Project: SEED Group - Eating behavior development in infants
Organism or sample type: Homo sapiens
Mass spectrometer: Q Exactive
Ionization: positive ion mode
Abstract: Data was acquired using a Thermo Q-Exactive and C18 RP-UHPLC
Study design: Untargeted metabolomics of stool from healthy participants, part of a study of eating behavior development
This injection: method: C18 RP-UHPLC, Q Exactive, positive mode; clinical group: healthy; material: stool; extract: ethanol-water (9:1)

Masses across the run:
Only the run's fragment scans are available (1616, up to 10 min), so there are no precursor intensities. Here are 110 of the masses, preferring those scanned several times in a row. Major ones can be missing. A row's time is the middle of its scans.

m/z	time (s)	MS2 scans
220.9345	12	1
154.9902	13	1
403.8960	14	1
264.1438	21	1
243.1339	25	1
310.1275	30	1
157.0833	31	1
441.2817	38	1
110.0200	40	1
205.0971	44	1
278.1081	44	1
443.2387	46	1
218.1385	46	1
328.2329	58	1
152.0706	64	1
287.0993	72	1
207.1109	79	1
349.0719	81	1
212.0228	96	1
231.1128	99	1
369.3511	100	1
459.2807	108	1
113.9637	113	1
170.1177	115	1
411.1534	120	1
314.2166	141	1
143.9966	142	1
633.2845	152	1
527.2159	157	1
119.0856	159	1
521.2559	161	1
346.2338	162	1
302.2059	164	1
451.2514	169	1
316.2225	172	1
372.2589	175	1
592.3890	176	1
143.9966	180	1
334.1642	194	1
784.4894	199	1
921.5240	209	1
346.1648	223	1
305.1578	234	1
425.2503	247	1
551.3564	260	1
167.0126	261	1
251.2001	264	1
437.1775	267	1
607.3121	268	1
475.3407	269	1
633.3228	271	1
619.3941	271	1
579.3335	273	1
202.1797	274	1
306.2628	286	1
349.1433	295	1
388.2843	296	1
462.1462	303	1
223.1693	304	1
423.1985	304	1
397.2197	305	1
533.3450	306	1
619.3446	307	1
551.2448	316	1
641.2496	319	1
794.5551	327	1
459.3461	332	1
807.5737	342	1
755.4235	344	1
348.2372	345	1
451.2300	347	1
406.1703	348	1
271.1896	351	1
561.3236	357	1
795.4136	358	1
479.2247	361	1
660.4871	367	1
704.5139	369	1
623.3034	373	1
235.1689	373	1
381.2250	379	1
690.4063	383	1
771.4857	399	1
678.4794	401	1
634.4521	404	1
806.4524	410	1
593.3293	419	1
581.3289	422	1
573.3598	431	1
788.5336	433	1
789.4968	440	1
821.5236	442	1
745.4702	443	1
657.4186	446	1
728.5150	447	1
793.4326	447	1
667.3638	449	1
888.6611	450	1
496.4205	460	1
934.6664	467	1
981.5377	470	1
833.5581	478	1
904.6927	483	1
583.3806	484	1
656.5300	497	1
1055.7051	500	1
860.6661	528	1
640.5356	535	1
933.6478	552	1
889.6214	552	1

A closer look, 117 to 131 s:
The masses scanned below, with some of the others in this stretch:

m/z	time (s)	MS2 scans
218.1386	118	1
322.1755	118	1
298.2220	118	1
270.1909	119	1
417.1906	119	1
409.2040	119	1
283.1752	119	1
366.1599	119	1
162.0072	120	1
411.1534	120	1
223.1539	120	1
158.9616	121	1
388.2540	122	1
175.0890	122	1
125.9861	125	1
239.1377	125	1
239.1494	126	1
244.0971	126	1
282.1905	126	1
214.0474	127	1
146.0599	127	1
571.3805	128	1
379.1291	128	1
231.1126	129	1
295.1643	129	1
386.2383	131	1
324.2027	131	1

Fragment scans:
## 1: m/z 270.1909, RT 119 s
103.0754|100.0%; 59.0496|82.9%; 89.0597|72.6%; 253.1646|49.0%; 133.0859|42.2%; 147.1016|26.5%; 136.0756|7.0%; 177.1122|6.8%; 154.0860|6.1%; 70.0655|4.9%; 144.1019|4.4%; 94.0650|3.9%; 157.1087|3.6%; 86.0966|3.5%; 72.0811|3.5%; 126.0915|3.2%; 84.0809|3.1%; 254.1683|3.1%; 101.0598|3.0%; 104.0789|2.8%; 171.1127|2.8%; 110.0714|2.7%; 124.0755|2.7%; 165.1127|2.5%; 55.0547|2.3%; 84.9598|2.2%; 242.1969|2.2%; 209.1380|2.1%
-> Likely 2,5,8,11,14-Pentaoxahexadecan-16-ol, COCCOCCOCCOCCOCCO (C11H24O6, [M+NH4]+).
Chance of each structure for C11H24O6 [M+NH4]+: 2,5,8,11,14-Pentaoxahexadecan-16-ol, COCCOCCOCCOCCOCCO 90% | none of these 10%
Fragment ions: 59.0496 C3H7O+ | 89.0597 C4H9O2+ | 103.0754 C5H11O2+ from *CCOCCOC | 147.1016 C7H15O3+ from *CCOCCOCCOC | 154.0860 C8H12NO2+ | 177.1122 C8H17O4+ | 253.1646 C11H25O6+ (NH3 lost)

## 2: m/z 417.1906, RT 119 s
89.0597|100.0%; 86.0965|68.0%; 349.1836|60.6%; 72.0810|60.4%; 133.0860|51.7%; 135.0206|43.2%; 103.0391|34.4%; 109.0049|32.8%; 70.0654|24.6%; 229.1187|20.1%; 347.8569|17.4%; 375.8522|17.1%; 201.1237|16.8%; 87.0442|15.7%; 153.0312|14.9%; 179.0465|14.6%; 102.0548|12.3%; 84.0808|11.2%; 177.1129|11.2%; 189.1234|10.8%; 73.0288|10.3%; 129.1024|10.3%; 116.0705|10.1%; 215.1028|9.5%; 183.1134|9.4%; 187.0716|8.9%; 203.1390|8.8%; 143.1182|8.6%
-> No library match. Formula: undetermined. Low-mass fragments fit 143.1182 C7H15N2O+, 129.1024 C6H13N2O+, 116.0705 C5H10NO2+, 103.0391 C4H7O3+, 102.0548 C4H8NO2+, 89.0597 C4H9O2+, 87.0442 C4H7O2+, 86.0965 C5H12N+, 84.0808 C5H10N+, 73.0288 C3H5O2+, 72.0810 C4H10N+, 70.0654 C4H8N+. Possible markers: 89.0597 (polyethylene glycol unit), 86.0965 (leucine or isoleucine immonium), 70.0654 (proline immonium).

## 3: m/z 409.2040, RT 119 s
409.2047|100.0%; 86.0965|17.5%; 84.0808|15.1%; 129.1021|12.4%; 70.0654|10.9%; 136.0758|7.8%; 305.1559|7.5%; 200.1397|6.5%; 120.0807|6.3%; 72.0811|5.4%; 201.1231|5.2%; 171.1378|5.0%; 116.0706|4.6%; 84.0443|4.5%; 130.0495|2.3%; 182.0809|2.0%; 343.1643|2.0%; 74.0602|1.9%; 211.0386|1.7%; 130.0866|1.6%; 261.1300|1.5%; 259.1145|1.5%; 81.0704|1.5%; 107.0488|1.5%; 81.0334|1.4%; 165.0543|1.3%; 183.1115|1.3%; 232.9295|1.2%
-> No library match. Formula: undetermined. Low-mass fragments fit 136.0758 C8H10NO+, 130.0866 C6H12NO2+, 130.0495 C5H8NO3+, 120.0807 C8H10N+, 116.0706 C5H10NO2+, 86.0965 C5H12N+, 84.0808 C5H10N+, 84.0443 C4H6NO+, 81.0704 C6H9+, 74.0602 C3H8NO+, 72.0811 C4H10N+, 70.0654 C4H8N+. Possible markers: 136.0758 (tyrosine immonium), 120.0807 (phenylalanine immonium), 86.0965 (leucine or isoleucine immonium).

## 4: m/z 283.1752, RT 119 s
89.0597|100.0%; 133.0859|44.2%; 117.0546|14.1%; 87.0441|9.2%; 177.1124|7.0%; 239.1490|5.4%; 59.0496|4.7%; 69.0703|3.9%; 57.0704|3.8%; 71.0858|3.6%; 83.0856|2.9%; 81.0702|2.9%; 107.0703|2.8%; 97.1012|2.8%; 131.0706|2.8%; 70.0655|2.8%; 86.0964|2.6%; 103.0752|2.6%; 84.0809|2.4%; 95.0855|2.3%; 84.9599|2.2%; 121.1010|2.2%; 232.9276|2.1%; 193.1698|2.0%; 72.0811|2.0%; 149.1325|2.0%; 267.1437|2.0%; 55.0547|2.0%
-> C12H26O7, [M+H]+: Hexaethylene glycol or an isomer (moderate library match). OCCOCCOCCOCCOCCOCCO.
Fragment ions: 87.0441 C4H7O2+ | 89.0597 C4H9O2+ (C8H18O5 lost) | 177.1124 C8H17O4+ (C4H10O3 lost) | 239.1490 C10H23O6+ (C2H4O lost)

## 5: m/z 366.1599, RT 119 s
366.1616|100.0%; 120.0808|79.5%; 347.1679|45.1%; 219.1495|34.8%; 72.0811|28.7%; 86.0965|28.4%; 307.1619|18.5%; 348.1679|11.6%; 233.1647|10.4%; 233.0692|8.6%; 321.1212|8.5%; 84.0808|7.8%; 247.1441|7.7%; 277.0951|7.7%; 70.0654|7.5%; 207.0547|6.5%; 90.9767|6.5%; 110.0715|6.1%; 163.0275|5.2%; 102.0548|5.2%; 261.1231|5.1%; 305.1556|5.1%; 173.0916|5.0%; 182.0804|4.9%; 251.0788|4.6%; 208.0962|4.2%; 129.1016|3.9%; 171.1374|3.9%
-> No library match. Formula: undetermined. Low-mass fragments fit 173.0916 C7H13N2O3+, 120.0808 C8H10N+, 102.0548 C4H8NO2+, 86.0965 C5H12N+, 84.0808 C5H10N+, 72.0811 C4H10N+, 70.0654 C4H8N+. Possible markers: 120.0808 (phenylalanine immonium), 86.0965 (leucine or isoleucine immonium).

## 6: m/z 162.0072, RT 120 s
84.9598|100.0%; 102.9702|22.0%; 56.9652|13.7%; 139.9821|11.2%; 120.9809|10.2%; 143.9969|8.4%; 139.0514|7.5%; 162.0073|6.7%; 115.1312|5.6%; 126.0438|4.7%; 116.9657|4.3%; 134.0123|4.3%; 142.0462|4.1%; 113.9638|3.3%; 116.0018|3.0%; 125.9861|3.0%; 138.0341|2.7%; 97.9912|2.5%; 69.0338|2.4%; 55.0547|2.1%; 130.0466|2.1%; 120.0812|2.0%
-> Reads as metal adduct ion.

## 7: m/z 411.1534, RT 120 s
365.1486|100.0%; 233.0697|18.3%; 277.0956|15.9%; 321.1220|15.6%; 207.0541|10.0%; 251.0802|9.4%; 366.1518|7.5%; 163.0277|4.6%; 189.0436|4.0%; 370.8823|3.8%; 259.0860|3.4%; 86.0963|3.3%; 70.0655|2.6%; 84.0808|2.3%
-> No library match. Ranked ion formulas (unconfirmed): C22H23N2O6+, score 0.70. The first would be C22H22N2O6 as [M+H]+. Under C22H23N2O6+: assigned ions: 365.1486 C21H21N2O4+, 321.1220 C19H17N2O3+, 277.0956 C17H13N2O2+, 251.0802 C15H11N2O2+, 233.0697 C15H9N2O+, 207.0541 C13H7N2O+. Precursor loses CH2O2 to 365.1486.

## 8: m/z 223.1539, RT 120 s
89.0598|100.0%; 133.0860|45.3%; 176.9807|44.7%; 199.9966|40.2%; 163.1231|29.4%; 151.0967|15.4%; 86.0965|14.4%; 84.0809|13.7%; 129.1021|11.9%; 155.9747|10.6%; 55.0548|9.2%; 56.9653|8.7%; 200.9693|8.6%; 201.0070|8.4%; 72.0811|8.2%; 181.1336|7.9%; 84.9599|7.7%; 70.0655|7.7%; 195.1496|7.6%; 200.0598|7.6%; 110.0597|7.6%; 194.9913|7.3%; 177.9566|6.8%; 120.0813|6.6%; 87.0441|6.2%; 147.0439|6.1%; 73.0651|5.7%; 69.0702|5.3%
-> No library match. Formula: undetermined. Low-mass fragments fit 163.1231 C10H15N2+, 120.0813 C8H10N+, 89.0598 C4H9O2+, 86.0965 C5H12N+, 84.0809 C5H10N+, 73.0651 C4H9O+, 72.0811 C4H10N+, 70.0655 C4H8N+, 55.0548 C4H7+. Possible markers: 89.0598 (polyethylene glycol unit).

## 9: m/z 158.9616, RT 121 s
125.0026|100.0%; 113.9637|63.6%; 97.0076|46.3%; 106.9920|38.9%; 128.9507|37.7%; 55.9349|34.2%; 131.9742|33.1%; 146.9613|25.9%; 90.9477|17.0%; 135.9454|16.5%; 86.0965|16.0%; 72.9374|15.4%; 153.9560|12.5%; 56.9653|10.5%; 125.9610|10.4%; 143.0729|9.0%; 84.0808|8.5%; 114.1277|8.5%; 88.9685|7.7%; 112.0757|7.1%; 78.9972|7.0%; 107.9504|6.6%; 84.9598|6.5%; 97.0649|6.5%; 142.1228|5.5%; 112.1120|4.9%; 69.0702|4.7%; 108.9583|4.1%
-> Reads as salt cluster ion.

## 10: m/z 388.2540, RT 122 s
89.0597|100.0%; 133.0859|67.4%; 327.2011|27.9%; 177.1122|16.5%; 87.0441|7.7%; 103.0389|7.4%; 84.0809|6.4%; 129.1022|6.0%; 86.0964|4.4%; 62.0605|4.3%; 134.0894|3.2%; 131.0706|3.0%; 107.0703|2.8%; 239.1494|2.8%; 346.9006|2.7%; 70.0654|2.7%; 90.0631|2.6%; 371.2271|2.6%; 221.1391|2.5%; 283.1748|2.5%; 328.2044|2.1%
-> Likely Octaethylene glycol, OCCOCCOCCOCCOCCOCCOCCOCCO (C16H34O9, [M+NH4]+). Likely class: Organooxygen compounds.
Chance of each structure for C16H34O9 [M+NH4]+: Octaethylene glycol, OCCOCCOCCOCCOCCOCCOCCOCCO 87% | none of these 13%
Fragment ions: 87.0441 C4H7O2+ | 89.0597 C4H9O2+ from *CCOCCO | 103.0389 C4H7O3+ | 177.1122 C8H17O4+ from *CCOCCOCCOCCO | 327.2011 C14H31O8+ from *OCCOCCOCCOCCOCCOCCOCCO

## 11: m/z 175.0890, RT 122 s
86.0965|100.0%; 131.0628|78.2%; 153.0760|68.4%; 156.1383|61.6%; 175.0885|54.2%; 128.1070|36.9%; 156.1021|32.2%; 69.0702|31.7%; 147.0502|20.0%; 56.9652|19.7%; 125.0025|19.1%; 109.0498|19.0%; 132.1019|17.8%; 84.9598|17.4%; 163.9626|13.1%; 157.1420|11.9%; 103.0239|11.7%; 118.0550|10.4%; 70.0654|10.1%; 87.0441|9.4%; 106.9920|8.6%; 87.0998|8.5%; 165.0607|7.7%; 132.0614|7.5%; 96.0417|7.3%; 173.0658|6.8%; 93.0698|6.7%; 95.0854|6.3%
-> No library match. Formula: undetermined. Low-mass fragments fit 128.1070 C7H14NO+, 95.0854 C7H11+, 86.0965 C5H12N+, 70.0654 C4H8N+, 69.0702 C5H9+. Possible markers: 86.0965 (leucine or isoleucine immonium).

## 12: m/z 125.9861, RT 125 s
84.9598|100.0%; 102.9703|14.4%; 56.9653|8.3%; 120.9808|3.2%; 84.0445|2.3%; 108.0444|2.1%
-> Probably not a sample metabolite as such: calcium adduct ion, CaC3H4NO2+.

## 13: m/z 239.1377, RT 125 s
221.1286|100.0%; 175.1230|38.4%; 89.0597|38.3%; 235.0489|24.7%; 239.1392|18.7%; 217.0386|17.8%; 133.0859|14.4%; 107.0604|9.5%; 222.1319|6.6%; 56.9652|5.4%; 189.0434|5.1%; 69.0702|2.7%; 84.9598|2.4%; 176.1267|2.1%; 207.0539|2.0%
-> Likely formula C12H18N2O3 ([M+H]+, ion C12H19N2O3+).
Fragment ions: 107.0604 C6H7N2+ (C6H12O3 lost) | 175.1230 C11H15N2+ (CH2O2 + H2O lost) | 221.1286 C12H17N2O2+ (H2O lost) | 239.1392 C12H19N2O3+ precursor

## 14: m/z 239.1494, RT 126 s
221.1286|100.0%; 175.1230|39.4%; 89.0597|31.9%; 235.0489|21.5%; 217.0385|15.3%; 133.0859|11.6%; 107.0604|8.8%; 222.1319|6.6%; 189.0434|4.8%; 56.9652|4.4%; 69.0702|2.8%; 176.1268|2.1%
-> Ion formula probably C10H23O6+. Much of the strong signal is not assigned to this ion.

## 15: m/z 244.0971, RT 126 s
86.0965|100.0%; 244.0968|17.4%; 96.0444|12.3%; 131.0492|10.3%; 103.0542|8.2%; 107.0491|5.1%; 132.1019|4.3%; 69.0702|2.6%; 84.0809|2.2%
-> Ion formula probably C14H14NO3+.

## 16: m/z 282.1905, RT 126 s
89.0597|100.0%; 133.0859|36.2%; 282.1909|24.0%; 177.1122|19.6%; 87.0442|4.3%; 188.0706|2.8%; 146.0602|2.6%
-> Likely 18-Crown-6, C1COCCOCCOCCOCCOCCO1 (C12H24O6, [M+NH4]+).
Chance of each structure for C12H24O6 [M+NH4]+: 18-Crown-6, C1COCCOCCOCCOCCOCCO1 79% | none of these 21%
Fragment ions: 87.0442 C4H7O2+ | 89.0597 C4H9O2+ (C8H19NO4 lost) | 177.1122 C8H17O4+ (C4H11NO2 lost) | 282.1909 C12H28NO6+ precursor

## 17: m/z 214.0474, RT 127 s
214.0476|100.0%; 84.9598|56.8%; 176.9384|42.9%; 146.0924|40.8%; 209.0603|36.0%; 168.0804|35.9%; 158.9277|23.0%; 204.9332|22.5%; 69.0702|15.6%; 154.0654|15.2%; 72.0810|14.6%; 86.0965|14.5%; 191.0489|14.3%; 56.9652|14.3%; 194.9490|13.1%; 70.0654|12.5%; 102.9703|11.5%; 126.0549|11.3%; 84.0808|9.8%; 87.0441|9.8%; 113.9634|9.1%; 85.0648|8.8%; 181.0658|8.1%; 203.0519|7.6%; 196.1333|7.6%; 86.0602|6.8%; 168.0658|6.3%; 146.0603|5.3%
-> Ion formula probably C10H9NNaO3+. This ion alone may not settle the call. Much of the strong signal is not assigned to this ion.

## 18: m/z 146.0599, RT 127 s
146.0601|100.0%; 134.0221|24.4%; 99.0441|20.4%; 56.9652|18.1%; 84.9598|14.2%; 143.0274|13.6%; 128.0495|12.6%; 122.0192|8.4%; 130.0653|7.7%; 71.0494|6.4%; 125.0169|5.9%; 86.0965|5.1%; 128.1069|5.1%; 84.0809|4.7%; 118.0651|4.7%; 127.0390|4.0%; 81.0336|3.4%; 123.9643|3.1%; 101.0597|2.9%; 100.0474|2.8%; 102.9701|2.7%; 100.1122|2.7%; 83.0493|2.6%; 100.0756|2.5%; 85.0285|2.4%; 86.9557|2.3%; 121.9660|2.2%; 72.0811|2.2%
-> Ion formula probably C9H8NO+. May be an in-source fragment.

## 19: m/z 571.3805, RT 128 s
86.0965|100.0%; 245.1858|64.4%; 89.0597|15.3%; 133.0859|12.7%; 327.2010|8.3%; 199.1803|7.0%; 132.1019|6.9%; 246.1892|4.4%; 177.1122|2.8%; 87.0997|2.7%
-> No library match. Formula: undetermined. Low-mass fragments fit 132.1019 C6H14NO2+, 89.0597 C4H9O2+, 86.0965 C5H12N+. Possible markers: 89.0597 (polyethylene glycol unit), 86.0965 (leucine or isoleucine immonium).

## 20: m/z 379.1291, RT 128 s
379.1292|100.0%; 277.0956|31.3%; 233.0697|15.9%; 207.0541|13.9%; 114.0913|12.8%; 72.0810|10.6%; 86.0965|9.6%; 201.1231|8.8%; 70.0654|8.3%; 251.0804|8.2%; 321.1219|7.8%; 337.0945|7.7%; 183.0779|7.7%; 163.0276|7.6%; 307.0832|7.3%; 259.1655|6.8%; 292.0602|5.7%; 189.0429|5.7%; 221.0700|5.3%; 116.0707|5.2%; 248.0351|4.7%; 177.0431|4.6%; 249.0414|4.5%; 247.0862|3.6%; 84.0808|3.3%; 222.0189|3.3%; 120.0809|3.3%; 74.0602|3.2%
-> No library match. Ranked ion formulas (unconfirmed): C21H19N2O5+, score 0.24. Precursor loses C5H8O4 to 247.0862. Low-mass fragments fit 120.0809 C8H10N+, 116.0707 C5H10NO2+, 114.0913 C6H12NO+, 86.0965 C5H12N+, 84.0808 C5H10N+, 74.0602 C3H8NO+, 72.0810 C4H10N+, 70.0654 C4H8N+. Possible markers: 86.0965 (leucine or isoleucine immonium), 70.0654 (proline immonium).

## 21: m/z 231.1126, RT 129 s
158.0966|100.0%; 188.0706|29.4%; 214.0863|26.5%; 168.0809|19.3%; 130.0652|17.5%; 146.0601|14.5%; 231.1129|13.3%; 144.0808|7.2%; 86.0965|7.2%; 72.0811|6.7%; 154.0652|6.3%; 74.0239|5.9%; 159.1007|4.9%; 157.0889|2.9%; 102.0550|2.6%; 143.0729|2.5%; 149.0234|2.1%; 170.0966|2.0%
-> Tetrahydroharman-3-carboxylic acid, C13H14N2O2, [M+H]+, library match (level 2). SMILES CC1NC(C(=O)O)Cc2c1[nH]c1ccccc21 A positional isomer or stereoisomer could give the same spectrum.
Fragment ions: 74.0239 C2H4NO2+ (C11H11N lost) | 102.0550 C4H8NO2+ (C9H7N lost) | 130.0652 C9H8N+ indolylmethyl (quinolinium) | 144.0808 C10H10N+ (C3H5NO2 lost) | 146.0601 C9H8NO+ (C4H7NO lost) | 154.0652 C11H8N+ (C2H7NO2 lost) | 158.0966 C11H12N+ (C2H3NO2 lost) | 168.0809 C12H10N+ (CH5NO2 lost) | 170.0966 C12H12N+ (CH3NO2 lost) | 188.0706 C11H10NO2+ (C2H5N lost) | 214.0863 C13H12NO2+ (NH3 lost) | 231.1129 C13H15N2O2+ precursor

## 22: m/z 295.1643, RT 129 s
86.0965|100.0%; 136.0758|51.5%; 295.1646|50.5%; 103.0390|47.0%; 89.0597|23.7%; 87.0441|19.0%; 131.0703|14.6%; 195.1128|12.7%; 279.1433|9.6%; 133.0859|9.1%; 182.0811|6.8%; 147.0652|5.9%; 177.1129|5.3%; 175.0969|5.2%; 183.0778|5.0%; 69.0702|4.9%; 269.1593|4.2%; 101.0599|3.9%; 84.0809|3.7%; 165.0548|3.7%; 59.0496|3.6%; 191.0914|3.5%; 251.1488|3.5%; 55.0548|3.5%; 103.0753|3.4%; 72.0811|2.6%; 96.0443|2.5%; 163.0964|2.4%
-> Likely formula C15H22N2O4 ([M+H]+, ion C15H23N2O4+).
Chance of each structure for C15H22N2O4 [M+H]+: H-Leu-Tyr-OH, CC(C)CC(N)C(=O)NC(Cc1ccc(O)cc1)C(=O)O 21% | Ile-Tyr, CCC(C)C(N)C(=O)NC(Cc1ccc(O)cc1)C(=O)O 6% | none of these 73%
Fragment ions: 69.0702 C5H9+ | 86.0965 C5H12N+ | 87.0441 C4H7O2+ | 103.0390 C4H7O3+ (C11H16N2O lost) | 131.0703 C6H11O3+ (C9H12N2O lost) | 136.0758 C8H10NO+ (C7H13NO3 lost) | 147.0652 C6H11O4+ (C9H12N2 lost) | 175.0969 C8H15O4+ (C7H8N2 lost) | 182.0811 C9H12NO3+ (C6H11NO lost) | 195.1128 C10H15N2O2+ (C5H8O2 lost) | 295.1646 C15H23N2O4+ precursor

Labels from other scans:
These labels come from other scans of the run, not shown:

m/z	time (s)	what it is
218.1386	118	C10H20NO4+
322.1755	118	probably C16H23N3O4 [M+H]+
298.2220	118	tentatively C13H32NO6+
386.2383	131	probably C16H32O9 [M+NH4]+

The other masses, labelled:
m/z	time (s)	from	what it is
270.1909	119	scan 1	likely 2,5,8,11,14-Pentaoxahexadecan-16-ol, C11H24O6 [M+NH4]+, usually a lab contaminant
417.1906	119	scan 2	not assigned
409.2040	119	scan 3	not assigned
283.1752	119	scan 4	tentatively Hexaethylene glycol or an isomer, C12H26O7 [M+H]+, usually a lab contaminant
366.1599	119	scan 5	not assigned
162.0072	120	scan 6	probably a metal adduct ion
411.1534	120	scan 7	not assigned
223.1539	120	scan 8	not assigned
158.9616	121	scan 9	probably a salt cluster ion
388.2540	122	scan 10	likely Octaethylene glycol, C16H34O9 [M+NH4]+, usually a lab contaminant
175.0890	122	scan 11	not assigned
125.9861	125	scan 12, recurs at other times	probably a calcium adduct ion (perhaps background, or a peak's tail)
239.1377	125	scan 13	probably C12H18N2O3 [M+H]+
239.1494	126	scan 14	tentatively C10H23O6+ (the spectrum may be mixed)
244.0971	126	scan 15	tentatively C14H14NO3+
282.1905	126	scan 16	likely 18-Crown-6, C12H24O6 [M+NH4]+, usually a lab contaminant
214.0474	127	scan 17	tentatively C10H9NNaO3+ (the spectrum may be mixed)
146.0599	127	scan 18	tentatively C9H8NO+
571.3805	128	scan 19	not assigned
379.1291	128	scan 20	not assigned
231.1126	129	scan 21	putatively Tetrahydroharman-3-carboxylic acid, C13H14N2O2 [M+H]+
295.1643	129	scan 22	probably C15H22N2O4 [M+H]+
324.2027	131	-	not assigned